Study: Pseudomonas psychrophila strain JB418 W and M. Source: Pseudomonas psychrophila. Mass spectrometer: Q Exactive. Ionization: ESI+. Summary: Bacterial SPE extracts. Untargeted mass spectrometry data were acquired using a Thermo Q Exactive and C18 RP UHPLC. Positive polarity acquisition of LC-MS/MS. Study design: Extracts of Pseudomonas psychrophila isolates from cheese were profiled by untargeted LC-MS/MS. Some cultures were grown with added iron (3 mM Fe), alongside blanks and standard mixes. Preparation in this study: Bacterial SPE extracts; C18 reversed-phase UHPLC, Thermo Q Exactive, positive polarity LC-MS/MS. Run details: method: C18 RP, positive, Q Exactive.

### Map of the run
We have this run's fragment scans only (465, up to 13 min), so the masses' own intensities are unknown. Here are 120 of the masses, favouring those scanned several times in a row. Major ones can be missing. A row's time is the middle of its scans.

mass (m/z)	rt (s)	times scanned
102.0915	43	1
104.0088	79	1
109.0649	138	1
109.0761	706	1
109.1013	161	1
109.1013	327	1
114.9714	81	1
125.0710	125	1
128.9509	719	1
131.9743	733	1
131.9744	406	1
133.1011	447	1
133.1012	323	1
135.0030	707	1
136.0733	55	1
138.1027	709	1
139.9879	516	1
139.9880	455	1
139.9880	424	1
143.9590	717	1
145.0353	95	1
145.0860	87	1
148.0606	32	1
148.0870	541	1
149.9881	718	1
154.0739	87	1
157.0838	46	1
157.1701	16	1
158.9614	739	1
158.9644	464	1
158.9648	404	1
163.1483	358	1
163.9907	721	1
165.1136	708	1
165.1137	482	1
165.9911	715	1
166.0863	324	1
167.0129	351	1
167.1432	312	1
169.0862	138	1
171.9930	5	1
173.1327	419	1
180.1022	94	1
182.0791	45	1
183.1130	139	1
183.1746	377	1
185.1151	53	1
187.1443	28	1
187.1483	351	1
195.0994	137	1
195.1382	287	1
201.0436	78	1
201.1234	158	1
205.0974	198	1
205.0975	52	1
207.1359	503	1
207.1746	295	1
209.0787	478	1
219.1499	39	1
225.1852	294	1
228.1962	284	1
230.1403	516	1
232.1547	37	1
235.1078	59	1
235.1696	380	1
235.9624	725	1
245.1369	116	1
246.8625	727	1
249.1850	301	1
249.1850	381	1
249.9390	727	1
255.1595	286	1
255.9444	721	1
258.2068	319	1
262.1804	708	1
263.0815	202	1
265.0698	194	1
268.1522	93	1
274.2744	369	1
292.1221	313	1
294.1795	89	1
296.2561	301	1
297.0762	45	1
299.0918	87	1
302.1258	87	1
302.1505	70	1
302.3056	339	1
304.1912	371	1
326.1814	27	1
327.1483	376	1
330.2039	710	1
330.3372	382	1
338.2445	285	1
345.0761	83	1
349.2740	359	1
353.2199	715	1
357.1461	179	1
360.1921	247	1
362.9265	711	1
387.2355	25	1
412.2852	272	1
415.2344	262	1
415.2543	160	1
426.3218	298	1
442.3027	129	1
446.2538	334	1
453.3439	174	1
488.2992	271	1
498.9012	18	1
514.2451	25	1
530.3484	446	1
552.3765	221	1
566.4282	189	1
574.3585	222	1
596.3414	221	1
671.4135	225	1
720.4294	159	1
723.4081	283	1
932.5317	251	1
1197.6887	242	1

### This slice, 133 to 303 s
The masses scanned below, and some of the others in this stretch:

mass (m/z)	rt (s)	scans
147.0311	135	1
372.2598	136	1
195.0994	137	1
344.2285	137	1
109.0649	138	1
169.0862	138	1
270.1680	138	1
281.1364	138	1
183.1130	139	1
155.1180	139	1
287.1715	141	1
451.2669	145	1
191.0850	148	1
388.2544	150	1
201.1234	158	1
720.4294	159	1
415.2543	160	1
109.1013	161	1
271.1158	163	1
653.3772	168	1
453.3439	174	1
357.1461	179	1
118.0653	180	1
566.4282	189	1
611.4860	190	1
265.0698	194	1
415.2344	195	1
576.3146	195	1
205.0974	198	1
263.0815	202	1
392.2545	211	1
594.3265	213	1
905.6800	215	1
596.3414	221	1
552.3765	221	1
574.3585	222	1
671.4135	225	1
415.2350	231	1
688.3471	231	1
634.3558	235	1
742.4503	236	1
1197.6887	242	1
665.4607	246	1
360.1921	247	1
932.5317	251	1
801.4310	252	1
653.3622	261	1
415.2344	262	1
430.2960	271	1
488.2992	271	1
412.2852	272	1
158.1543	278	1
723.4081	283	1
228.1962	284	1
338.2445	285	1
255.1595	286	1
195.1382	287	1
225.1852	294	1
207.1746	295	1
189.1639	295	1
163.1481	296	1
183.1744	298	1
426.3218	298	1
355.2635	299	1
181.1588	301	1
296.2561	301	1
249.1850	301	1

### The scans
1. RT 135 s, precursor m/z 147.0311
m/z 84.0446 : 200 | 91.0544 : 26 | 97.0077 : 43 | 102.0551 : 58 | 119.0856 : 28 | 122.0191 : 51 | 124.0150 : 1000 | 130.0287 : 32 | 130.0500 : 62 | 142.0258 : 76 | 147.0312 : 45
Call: By mass alone: 84.0446 C4H6NO+. Possible markers: 84.0446 (glutamate or glutamine fragment). No formula scored well. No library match.

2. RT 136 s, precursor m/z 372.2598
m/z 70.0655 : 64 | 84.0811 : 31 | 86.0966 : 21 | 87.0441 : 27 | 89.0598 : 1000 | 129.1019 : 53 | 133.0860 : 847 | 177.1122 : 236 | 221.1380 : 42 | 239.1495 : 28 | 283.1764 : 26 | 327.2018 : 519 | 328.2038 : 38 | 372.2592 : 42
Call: C16H38NO8+; most likely C16H34O8 as [M+NH4]+. No structure assigned. Class: Organooxygen compounds.
Peak assignments:
  89.0598 C4H9O2+
  133.0860 C6H13O3+
  177.1122 C8H17O4+
  327.2018 C14H31O8+ loss of C2H7N
  372.2592 precursor

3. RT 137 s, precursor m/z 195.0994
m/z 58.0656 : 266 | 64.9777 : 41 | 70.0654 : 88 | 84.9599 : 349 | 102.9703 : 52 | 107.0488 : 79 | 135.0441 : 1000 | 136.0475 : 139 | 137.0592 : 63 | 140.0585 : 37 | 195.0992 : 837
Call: By mass alone: 107.0488 C7H7O+, 70.0654 C4H8N+, 58.0656 C3H8N+. No formula scored well. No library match.

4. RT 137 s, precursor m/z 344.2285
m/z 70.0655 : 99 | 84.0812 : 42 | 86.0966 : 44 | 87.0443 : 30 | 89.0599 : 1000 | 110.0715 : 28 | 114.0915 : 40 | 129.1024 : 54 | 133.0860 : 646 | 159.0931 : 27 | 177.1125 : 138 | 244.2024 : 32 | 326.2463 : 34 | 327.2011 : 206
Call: Best structure, with high confidence: heptaethylene glycol, OCCOCCOCCOCCOCCOCCOCCO (C14H30O8, [M+NH4]+). Class: Organooxygen compounds.
Peak assignments:
  89.0599 C4H9O2+
  133.0860 C6H13O3+
  177.1125 C8H17O4+
  327.2011 C14H31O8+ loss of NH3
Chance of each structure for C14H30O8 [M+NH4]+:
  heptaethylene glycol, OCCOCCOCCOCCOCCOCCOCCO, p=0.94
  none of these, p=0.06

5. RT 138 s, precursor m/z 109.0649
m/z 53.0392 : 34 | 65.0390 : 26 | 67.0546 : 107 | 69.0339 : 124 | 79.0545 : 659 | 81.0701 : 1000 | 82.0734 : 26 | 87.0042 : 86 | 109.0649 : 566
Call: The ion is C7H9O+.
Peak assignments:
  67.0546 C5H7+ loss of C2H2O
  69.0339 C4H5O+ loss of C3H4
  79.0545 C6H7+ loss of CH2O
  81.0701 C6H9+ loss of CO
  109.0649 precursor

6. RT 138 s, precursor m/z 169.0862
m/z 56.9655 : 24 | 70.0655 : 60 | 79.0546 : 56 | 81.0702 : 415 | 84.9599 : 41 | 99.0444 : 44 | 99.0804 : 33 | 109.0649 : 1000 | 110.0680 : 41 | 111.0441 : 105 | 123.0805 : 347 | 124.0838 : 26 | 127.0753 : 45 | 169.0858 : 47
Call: C9H13O3+; most likely C9H12O3 as [M+H]+. No structure assigned.
Peak assignments:
  79.0546 C6H7+ loss of C3H6O3
  81.0702 C6H9+ loss of C3H4O3
  99.0444 C5H7O2+ loss of C4H6O
  109.0649 C7H9O+ loss of C2H4O2
  111.0441 C6H7O2+ loss of C3H6O
  123.0805 C8H11O+ loss of CH2O2
  127.0753 C7H11O2+ loss of C2H2O
  169.0858 precursor
Chance of each structure for C9H12O3 [M+H]+:
  3-methyl-2-(3-oxobutyl)-2H-furan-5-one, CC(=O)CCC1OC(=O)C=C1C, p=0.40
  3,5-dimethyl-5-(2-oxopropyl)furan-2-one, CC(=O)CC1(C)C=C(C)C(=O)O1, p=0.10
  CC(=O)CCC1=C(C)COC1=O (in silico), p=0.05
  none of these, p=0.45

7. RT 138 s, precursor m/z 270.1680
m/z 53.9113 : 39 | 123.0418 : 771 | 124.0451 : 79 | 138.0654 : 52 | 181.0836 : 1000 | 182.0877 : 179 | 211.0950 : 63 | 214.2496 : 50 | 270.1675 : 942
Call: C12H25NNaO4+; most likely C12H25NO4 as [M+Na]+. No structure assigned. Another ion of the same compound would help confirm this.
Peak assignments:
  123.0418 C5H8NaO2+
  181.0836 C8H14NaO3+ loss of C4H11NO
  211.0950 C9H16NaO4+ loss of C3H9N
  270.1675 precursor

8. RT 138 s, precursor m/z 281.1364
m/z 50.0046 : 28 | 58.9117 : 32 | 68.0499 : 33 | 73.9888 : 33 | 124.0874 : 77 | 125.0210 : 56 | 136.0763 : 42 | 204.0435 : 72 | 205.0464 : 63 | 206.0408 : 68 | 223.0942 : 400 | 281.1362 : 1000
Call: By mass alone: 124.0874 C6H10N3+, 68.0499 C4H6N+. No formula scored well. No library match.

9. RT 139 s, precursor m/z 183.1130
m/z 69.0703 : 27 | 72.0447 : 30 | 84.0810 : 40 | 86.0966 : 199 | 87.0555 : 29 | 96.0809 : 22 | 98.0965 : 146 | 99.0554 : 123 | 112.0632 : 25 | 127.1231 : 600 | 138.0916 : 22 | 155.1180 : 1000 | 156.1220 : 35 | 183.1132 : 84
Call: C9H15N2O2+; most likely C9H14N2O2 as [M+H]+. No structure assigned.
Peak assignments:
  86.0966 C5H12N+ loss of C4H3NO2
  98.0965 C6H12N+ loss of C3H3NO2
  99.0554 C4H7N2O+ loss of C5H8O
  127.1231 C7H15N2+ loss of C2O2
  155.1180 C8H15N2O+ loss of CO
  183.1132 precursor
Chance of each structure for C9H14N2O2 [M+H]+:
  Cyclo(dehydroala-Leu), C=C1NC(=O)C(CC(C)C)NC1=O, p=0.25
  Brevibactin B, CC=C1NC(=O)C(C(C)C)NC1=O, p=0.04
  none of these, p=0.71

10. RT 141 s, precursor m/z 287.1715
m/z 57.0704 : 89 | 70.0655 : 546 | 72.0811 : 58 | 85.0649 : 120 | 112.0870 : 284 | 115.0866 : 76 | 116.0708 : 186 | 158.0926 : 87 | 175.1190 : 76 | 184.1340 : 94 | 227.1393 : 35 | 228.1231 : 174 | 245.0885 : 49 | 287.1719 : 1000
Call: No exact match. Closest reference: Arg-C5:0, CCCCC(=O)NC(CCCNC(=N)N)C(=O)O ([M+H]+ 259.1765), shifted by +27.9949 (+CO). Ion C12H23N4O4+, neutral C12H22N4O4. Treat the relationship as a lead only.
Peak assignments:
  57.0704 C4H9+
  70.0655 C4H8N+
  72.0811 C4H10N+
  85.0649 C5H9O+
  112.0870 C5H10N3+
  115.0866 C5H11N2O+
  116.0708 C5H10NO2+
  158.0926 C6H12N3O2+
  175.1190 C6H15N4O2+
  184.1340 C10H18NO2+
  227.1393 C11H19N2O3+ loss of CH4N2O
  228.1231 C11H18NO4+ loss of CH5N3
  287.1719 precursor

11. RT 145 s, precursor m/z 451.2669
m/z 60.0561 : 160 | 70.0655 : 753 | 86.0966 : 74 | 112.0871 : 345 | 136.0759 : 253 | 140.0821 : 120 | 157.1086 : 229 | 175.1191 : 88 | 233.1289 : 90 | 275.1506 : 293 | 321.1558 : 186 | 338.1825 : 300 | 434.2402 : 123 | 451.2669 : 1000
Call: [M+H]+ of C21H34N6O5; a weak lead is Arg-Tyr-Ile, CCC(C)C(NC(=O)C(Cc1ccc(O)cc1)NC(=O)C(N)CCCN=C(N)N)C(=O)O or something close to it. Class: Polypeptides.
Peak assignments:
  70.0655 C4H8N+
  86.0966 C5H12N+
  112.0871 C5H10N3+
  136.0759 C8H10NO+
  140.0821 C6H10N3O+
  157.1086 C6H13N4O+
  175.1191 C6H15N4O2+
  233.1289 C13H17N2O2+
  275.1506 C14H19N4O2+
  321.1558 C15H21N4O4+
  338.1825 C15H24N5O4+
  434.2402 C21H32N5O5+ loss of NH3
  451.2669 precursor

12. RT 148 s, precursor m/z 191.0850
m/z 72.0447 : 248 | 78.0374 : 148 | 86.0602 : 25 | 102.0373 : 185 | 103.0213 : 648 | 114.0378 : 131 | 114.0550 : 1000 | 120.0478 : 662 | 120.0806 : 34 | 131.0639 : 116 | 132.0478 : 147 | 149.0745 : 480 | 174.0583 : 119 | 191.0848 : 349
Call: C7H15N2O2S+; most likely C7H14N2O2S as [M+H]+. No structure assigned.
Peak assignments:
  72.0447 C3H6NO+
  78.0374 C2H8NS+
  102.0373 C4H8NS+ loss of C3H7NO2
  103.0213 C4H7OS+ loss of C3H8N2O
  114.0378 C5H8NS+ loss of C2H7NO2
  114.0550 C5H8NO2+ loss of C2H7NS
  120.0478 C4H10NOS+ loss of C3H5NO
  131.0639 C5H11N2S+ loss of C2H4O2
  132.0478 C5H10NOS+ loss of C2H5NO
  149.0745 C5H13N2OS+ loss of C2H2O
  174.0583 C7H12NO2S+ loss of NH3
  191.0848 precursor
Chance of each structure for C7H14N2O2S [M+H]+:
  S-[2-(3-aminopropanoylamino)ethyl] ethanethioate, CC(=O)SCCNC(=O)CCN, p=0.38
  CC(=O)NCCC(=O)SCCN (in silico), p=0.04
  none of these, p=0.58

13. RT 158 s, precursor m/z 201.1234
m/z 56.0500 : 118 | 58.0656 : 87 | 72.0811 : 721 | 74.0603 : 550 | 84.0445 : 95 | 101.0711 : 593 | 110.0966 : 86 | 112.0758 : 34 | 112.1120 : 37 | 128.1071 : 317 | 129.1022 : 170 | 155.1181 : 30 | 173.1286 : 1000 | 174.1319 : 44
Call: The ion is C9H17N2O3+.
Peak assignments:
  56.0500 C3H6N+
  58.0656 C3H8N+
  72.0811 C4H10N+
  74.0603 C3H8NO+
  84.0445 C4H6NO+
  101.0711 C4H9N2O+
  110.0966 C7H12N+ loss of C2H5NO3
  128.1071 C7H14NO+ loss of C2H3NO2
  129.1022 C6H13N2O+ loss of C3H4O2
  173.1286 C8H17N2O2+ loss of CO
Chance of each structure for C9H16N2O3 [M+H]+:
  3-[(1R)-1-hydroxyethyl]-6-propan-2-ylpiperazine-2,5-dione, CC(C)C1NC(=O)C(C(C)O)NC1=O, p=0.15
  none of these, p=0.85

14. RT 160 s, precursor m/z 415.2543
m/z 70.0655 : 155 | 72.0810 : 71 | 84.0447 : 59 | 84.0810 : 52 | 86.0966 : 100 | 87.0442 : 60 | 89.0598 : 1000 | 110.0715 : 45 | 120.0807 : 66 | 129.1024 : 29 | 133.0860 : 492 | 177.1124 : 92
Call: By mass alone: 133.0860 C6H13O3+, 120.0807 C8H10N+, 89.0598 C4H9O2+, 87.0442 C4H7O2+, 86.0966 C5H12N+, 84.0810 C5H10N+, 84.0447 C4H6NO+, 72.0810 C4H10N+, 70.0655 C4H8N+. Possible markers: 133.0860 (polyethylene glycol unit), 89.0598 (polyethylene glycol unit), 70.0655 (proline immonium). No formula scored well. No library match.

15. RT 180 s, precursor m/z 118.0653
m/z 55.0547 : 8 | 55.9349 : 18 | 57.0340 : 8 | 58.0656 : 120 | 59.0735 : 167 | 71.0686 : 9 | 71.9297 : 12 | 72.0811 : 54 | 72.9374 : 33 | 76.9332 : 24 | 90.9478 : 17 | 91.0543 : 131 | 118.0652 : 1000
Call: The ion is C8H8N+. This scan alone may not settle the call.

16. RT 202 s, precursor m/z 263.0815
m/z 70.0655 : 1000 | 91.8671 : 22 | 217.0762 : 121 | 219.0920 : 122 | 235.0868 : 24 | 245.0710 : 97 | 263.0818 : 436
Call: Best ion formula, uncertain: C16H11N2O2+.

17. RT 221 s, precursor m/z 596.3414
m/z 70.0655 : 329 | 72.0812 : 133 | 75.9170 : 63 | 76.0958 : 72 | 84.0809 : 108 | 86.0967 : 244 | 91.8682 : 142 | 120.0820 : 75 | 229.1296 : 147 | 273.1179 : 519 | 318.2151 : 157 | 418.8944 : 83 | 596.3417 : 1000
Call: By mass alone: 86.0967 C5H12N+, 84.0809 C5H10N+, 72.0812 C4H10N+, 70.0655 C4H8N+. Possible markers: 86.0967 (leucine or isoleucine immonium), 84.0809 (lysine or pipecolate immonium), 70.0655 (proline immonium). No formula scored well. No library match.

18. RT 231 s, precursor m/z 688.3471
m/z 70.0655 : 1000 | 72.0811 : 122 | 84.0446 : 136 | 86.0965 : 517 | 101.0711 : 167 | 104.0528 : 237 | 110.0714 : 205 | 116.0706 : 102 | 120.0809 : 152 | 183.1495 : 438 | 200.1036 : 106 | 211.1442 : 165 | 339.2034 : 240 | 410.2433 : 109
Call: By mass alone: 120.0809 C8H10N+, 116.0706 C5H10NO2+, 110.0714 C5H8N3+, 101.0711 C4H9N2O+, 86.0965 C5H12N+, 84.0446 C4H6NO+, 72.0811 C4H10N+, 70.0655 C4H8N+. Possible markers: 120.0809 (phenylalanine immonium), 110.0714 (histidine immonium), 86.0965 (leucine or isoleucine immonium). No formula scored well. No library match.

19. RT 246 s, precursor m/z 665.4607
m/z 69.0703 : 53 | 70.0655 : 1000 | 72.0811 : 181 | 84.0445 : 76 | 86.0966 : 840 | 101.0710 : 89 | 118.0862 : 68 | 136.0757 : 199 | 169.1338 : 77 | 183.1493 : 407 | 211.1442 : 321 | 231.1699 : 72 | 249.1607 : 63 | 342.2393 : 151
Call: Best ion formula, uncertain: C34H61N6O7+.
Peak assignments:
  69.0703 C5H9+
  70.0655 C4H8N+
  72.0811 C4H10N+
  84.0445 C4H6NO+
  86.0966 C5H12N+
  101.0710 C4H9N2O+
  118.0862 C5H12NO2+
  136.0757 C8H10NO+
  169.1338 C9H17N2O+
  183.1493 C10H19N2O+
  211.1442 C11H19N2O2+
  231.1699 C11H23N2O3+
  249.1607 C14H21N2O2+
  342.2393 C17H32N3O4+

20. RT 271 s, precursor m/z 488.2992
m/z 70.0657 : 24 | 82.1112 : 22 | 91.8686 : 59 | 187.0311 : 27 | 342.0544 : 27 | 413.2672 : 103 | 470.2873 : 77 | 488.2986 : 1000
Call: [M+Na]+ of C26H43NO6; a weak lead is glycocholic acid, CC(CCC(=O)NCC(=O)O)C1CCC2C3C(O)CC4CC(O)CCC4(C)C3CC(O)C12C or something close to it. Class: Steroids and steroid derivatives.
Peak assignments:
  70.0657 C4H8N+
  413.2672 C24H38NaO4+ loss of C2H5NO2
  470.2873 C26H41NNaO5+ loss of H2O
  488.2986 precursor

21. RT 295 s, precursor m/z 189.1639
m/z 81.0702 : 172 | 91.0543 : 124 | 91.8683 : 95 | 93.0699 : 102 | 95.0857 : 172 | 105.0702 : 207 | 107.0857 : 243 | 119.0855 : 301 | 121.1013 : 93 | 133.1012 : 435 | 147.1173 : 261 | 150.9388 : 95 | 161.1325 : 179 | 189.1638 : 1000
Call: The ion is C14H21+.
Peak assignments:
  81.0702 C6H9+
  91.0543 C7H7+ loss of C7H14
  93.0699 C7H9+ loss of C7H12
  95.0857 C7H11+ loss of C7H10
  105.0702 C8H9+ loss of C6H12
  107.0857 C8H11+ loss of C6H10
  119.0855 C9H11+ loss of C5H10
  121.1013 C9H13+ loss of C5H8
  133.1012 C10H13+ loss of C4H8
  147.1173 C11H15+ loss of C3H6
  161.1325 C12H17+ loss of C2H4
  189.1638 precursor

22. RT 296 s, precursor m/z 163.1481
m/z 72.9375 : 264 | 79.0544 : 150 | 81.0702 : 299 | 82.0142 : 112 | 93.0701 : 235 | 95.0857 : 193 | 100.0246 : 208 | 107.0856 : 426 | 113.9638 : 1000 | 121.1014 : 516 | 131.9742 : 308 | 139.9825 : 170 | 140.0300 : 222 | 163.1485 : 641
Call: The ion is C12H19+. This scan alone may not settle the call.

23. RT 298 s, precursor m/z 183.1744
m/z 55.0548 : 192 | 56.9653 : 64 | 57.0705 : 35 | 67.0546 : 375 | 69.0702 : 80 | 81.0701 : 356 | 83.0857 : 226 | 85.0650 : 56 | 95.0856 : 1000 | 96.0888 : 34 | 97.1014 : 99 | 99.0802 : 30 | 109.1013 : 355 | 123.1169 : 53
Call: C12H23O+; most likely C12H22O as [M+H]+. No structure assigned.
Peak assignments:
  55.0548 C4H7+
  67.0546 C5H7+
  69.0702 C5H9+
  81.0701 C6H9+
  83.0857 C6H11+
  85.0650 C5H9O+ loss of C7H14
  95.0856 C7H11+ loss of C5H12O
  97.1014 C7H13+ loss of C5H10O
  109.1013 C8H13+ loss of C4H10O
  123.1169 C9H15+ loss of C3H8O

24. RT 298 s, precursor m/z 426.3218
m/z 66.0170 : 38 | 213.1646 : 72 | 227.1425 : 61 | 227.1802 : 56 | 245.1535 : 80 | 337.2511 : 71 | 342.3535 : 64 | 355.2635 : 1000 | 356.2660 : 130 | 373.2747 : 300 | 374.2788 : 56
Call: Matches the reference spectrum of cholic acid. Formula C24H40O5, ion [M+NH4]+, structure C1C(O)C2C(CC(O)C3(C)C(C(C)CCC(=O)O)CCC23)C2(C)CCC(O)CC12.
Peak assignments:
  213.1646 C16H21+
  227.1425 C16H19O+
  227.1802 C17H23+
  355.2635 C24H35O2+
  373.2747 C24H37O3+ loss of 2 H2O + NH3

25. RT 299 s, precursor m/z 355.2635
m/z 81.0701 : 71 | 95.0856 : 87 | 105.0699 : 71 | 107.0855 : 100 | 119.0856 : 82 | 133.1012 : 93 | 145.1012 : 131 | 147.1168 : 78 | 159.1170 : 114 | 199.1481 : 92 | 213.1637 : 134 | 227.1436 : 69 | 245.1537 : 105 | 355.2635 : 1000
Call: The ion is C24H35O2+. Class: Steroids and steroid derivatives.
Peak assignments:
  81.0701 C6H9+
  95.0856 C7H11+
  105.0699 C8H9+
  107.0855 C8H11+
  119.0856 C9H11+
  133.1012 C10H13+
  145.1012 C11H13+
  147.1168 C11H15+
  159.1170 C12H15+
  199.1481 C15H19+
  213.1637 C16H21+
  227.1436 C16H19O+
  245.1537 C16H21O2+
  355.2635 precursor

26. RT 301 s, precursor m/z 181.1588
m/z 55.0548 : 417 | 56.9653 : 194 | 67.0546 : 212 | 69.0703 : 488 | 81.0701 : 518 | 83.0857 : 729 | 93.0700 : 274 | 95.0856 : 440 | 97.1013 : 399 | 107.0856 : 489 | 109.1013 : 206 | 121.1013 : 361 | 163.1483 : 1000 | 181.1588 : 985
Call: The ion is C12H21O+.
Peak assignments:
  55.0548 C4H7+
  67.0546 C5H7+
  69.0703 C5H9+
  81.0701 C6H9+
  83.0857 C6H11+ loss of C6H10O
  93.0700 C7H9+ loss of C5H12O
  95.0856 C7H11+ loss of C5H10O
  97.1013 C7H13+ loss of C5H8O
  107.0856 C8H11+ loss of C4H10O
  109.1013 C8H13+ loss of C4H8O
  121.1013 C9H13+ loss of C3H8O
  163.1483 C12H19+ loss of H2O
  181.1588 precursor

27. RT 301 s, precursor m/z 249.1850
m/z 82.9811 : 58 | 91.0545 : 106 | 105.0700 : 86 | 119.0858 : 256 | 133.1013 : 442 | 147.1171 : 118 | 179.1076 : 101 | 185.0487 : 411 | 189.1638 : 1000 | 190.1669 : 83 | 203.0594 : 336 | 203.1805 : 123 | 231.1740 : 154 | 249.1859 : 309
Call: The ion is C16H25O2+.
Peak assignments:
  91.0545 C7H7+
  105.0700 C8H9+
  119.0858 C9H11+
  133.1013 C10H13+
  147.1171 C11H15+
  179.1076 C11H15O2+ loss of C5H10
  189.1638 C14H21+ loss of C2H4O2
  203.1805 C15H23+ loss of CH2O2
  231.1740 C16H23O+ loss of H2O
  249.1859 precursor
Chance of each structure for C16H24O2 [M+H]+:
  CC1(C)CCCC2(C)C3CC(=O)OCC3=CCC12, p=0.19
  CC1(C)CCCC2(C)C1=CCC1(C)OC(=O)CC12, p=0.16
  CC1(C)CCCC23CC24CC(=O)OC4(C)CCC13, p=0.04
  C=C1C2CCC(CC(=O)O)C23CCC(C3)C1(C)C, p=0.03
  none of these, p=0.58

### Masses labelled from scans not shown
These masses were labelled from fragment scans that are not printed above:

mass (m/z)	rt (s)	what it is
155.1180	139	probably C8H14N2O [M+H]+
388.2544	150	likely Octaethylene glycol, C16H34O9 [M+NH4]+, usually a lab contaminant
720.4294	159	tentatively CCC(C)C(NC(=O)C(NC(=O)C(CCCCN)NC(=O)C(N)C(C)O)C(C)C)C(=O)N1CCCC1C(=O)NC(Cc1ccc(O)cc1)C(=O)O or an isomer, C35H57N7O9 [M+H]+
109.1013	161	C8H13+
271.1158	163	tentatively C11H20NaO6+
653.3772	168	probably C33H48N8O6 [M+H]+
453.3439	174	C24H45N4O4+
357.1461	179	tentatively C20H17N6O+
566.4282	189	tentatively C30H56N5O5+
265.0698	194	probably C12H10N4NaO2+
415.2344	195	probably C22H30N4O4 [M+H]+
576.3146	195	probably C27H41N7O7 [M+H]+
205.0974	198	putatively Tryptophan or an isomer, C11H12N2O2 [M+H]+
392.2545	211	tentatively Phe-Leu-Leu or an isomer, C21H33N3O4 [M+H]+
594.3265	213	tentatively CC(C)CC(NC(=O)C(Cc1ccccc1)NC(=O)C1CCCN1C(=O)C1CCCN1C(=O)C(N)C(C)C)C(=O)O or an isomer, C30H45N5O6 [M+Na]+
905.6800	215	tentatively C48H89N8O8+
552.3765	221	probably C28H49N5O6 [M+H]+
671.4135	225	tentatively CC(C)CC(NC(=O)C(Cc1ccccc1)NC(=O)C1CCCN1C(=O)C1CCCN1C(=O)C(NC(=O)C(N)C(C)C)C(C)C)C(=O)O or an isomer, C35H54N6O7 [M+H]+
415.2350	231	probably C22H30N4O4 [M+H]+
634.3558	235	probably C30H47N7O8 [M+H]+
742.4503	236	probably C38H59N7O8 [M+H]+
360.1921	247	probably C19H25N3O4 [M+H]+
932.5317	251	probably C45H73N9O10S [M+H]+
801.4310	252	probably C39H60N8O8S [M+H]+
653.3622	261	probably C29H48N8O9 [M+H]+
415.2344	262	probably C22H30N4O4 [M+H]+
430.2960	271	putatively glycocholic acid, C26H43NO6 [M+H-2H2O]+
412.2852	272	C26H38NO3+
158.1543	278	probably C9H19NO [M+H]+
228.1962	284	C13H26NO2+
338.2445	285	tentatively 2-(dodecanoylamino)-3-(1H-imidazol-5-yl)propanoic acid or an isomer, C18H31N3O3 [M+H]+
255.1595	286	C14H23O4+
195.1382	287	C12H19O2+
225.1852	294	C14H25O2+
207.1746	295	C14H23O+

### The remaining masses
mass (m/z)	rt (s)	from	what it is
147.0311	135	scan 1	not assigned
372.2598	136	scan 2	probably C16H34O8 [M+NH4]+
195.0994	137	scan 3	not assigned
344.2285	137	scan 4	heptaethylene glycol, C14H30O8 [M+NH4]+, usually a lab contaminant
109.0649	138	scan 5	C7H9O+
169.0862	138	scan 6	probably C9H12O3 [M+H]+
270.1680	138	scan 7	probably C12H25NO4 [M+Na]+
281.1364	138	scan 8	not assigned
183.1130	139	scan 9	probably C9H14N2O2 [M+H]+
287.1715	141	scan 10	probably C12H22N4O4 [M+H]+
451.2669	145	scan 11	tentatively Arg-Tyr-Ile or an isomer, C21H34N6O5 [M+H]+
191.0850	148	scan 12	probably C7H14N2O2S [M+H]+
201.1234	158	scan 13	C9H17N2O3+
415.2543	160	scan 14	not assigned
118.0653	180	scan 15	probably C8H8N+
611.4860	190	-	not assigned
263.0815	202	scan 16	tentatively C16H11N2O2+
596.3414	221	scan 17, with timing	probably [M+2Na-H]+ of the molecule that gives 552.3765 (C28H49N5O6)
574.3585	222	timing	probably [M+Na]+ of the molecule that gives 552.3765 (C28H49N5O6)
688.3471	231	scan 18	not assigned
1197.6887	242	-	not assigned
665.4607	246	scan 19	tentatively C34H61N6O7+
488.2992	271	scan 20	tentatively glycocholic acid or an isomer, C26H43NO6 [M+Na]+
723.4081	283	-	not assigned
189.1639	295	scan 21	C14H21+
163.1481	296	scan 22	probably C12H19+
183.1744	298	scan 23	probably C12H22O [M+H]+
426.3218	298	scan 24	putatively cholic acid, C24H40O5 [M+NH4]+
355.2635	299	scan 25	C24H35O2+
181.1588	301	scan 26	C12H21O+
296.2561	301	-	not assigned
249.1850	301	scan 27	C16H25O2+

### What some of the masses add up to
- At 221 s, 3 masses probably come from one molecule, C28H49N5O6: 552.3765 [M+H]+, 574.3585 [M+Na]+ and 596.3414 [M+2Na-H]+.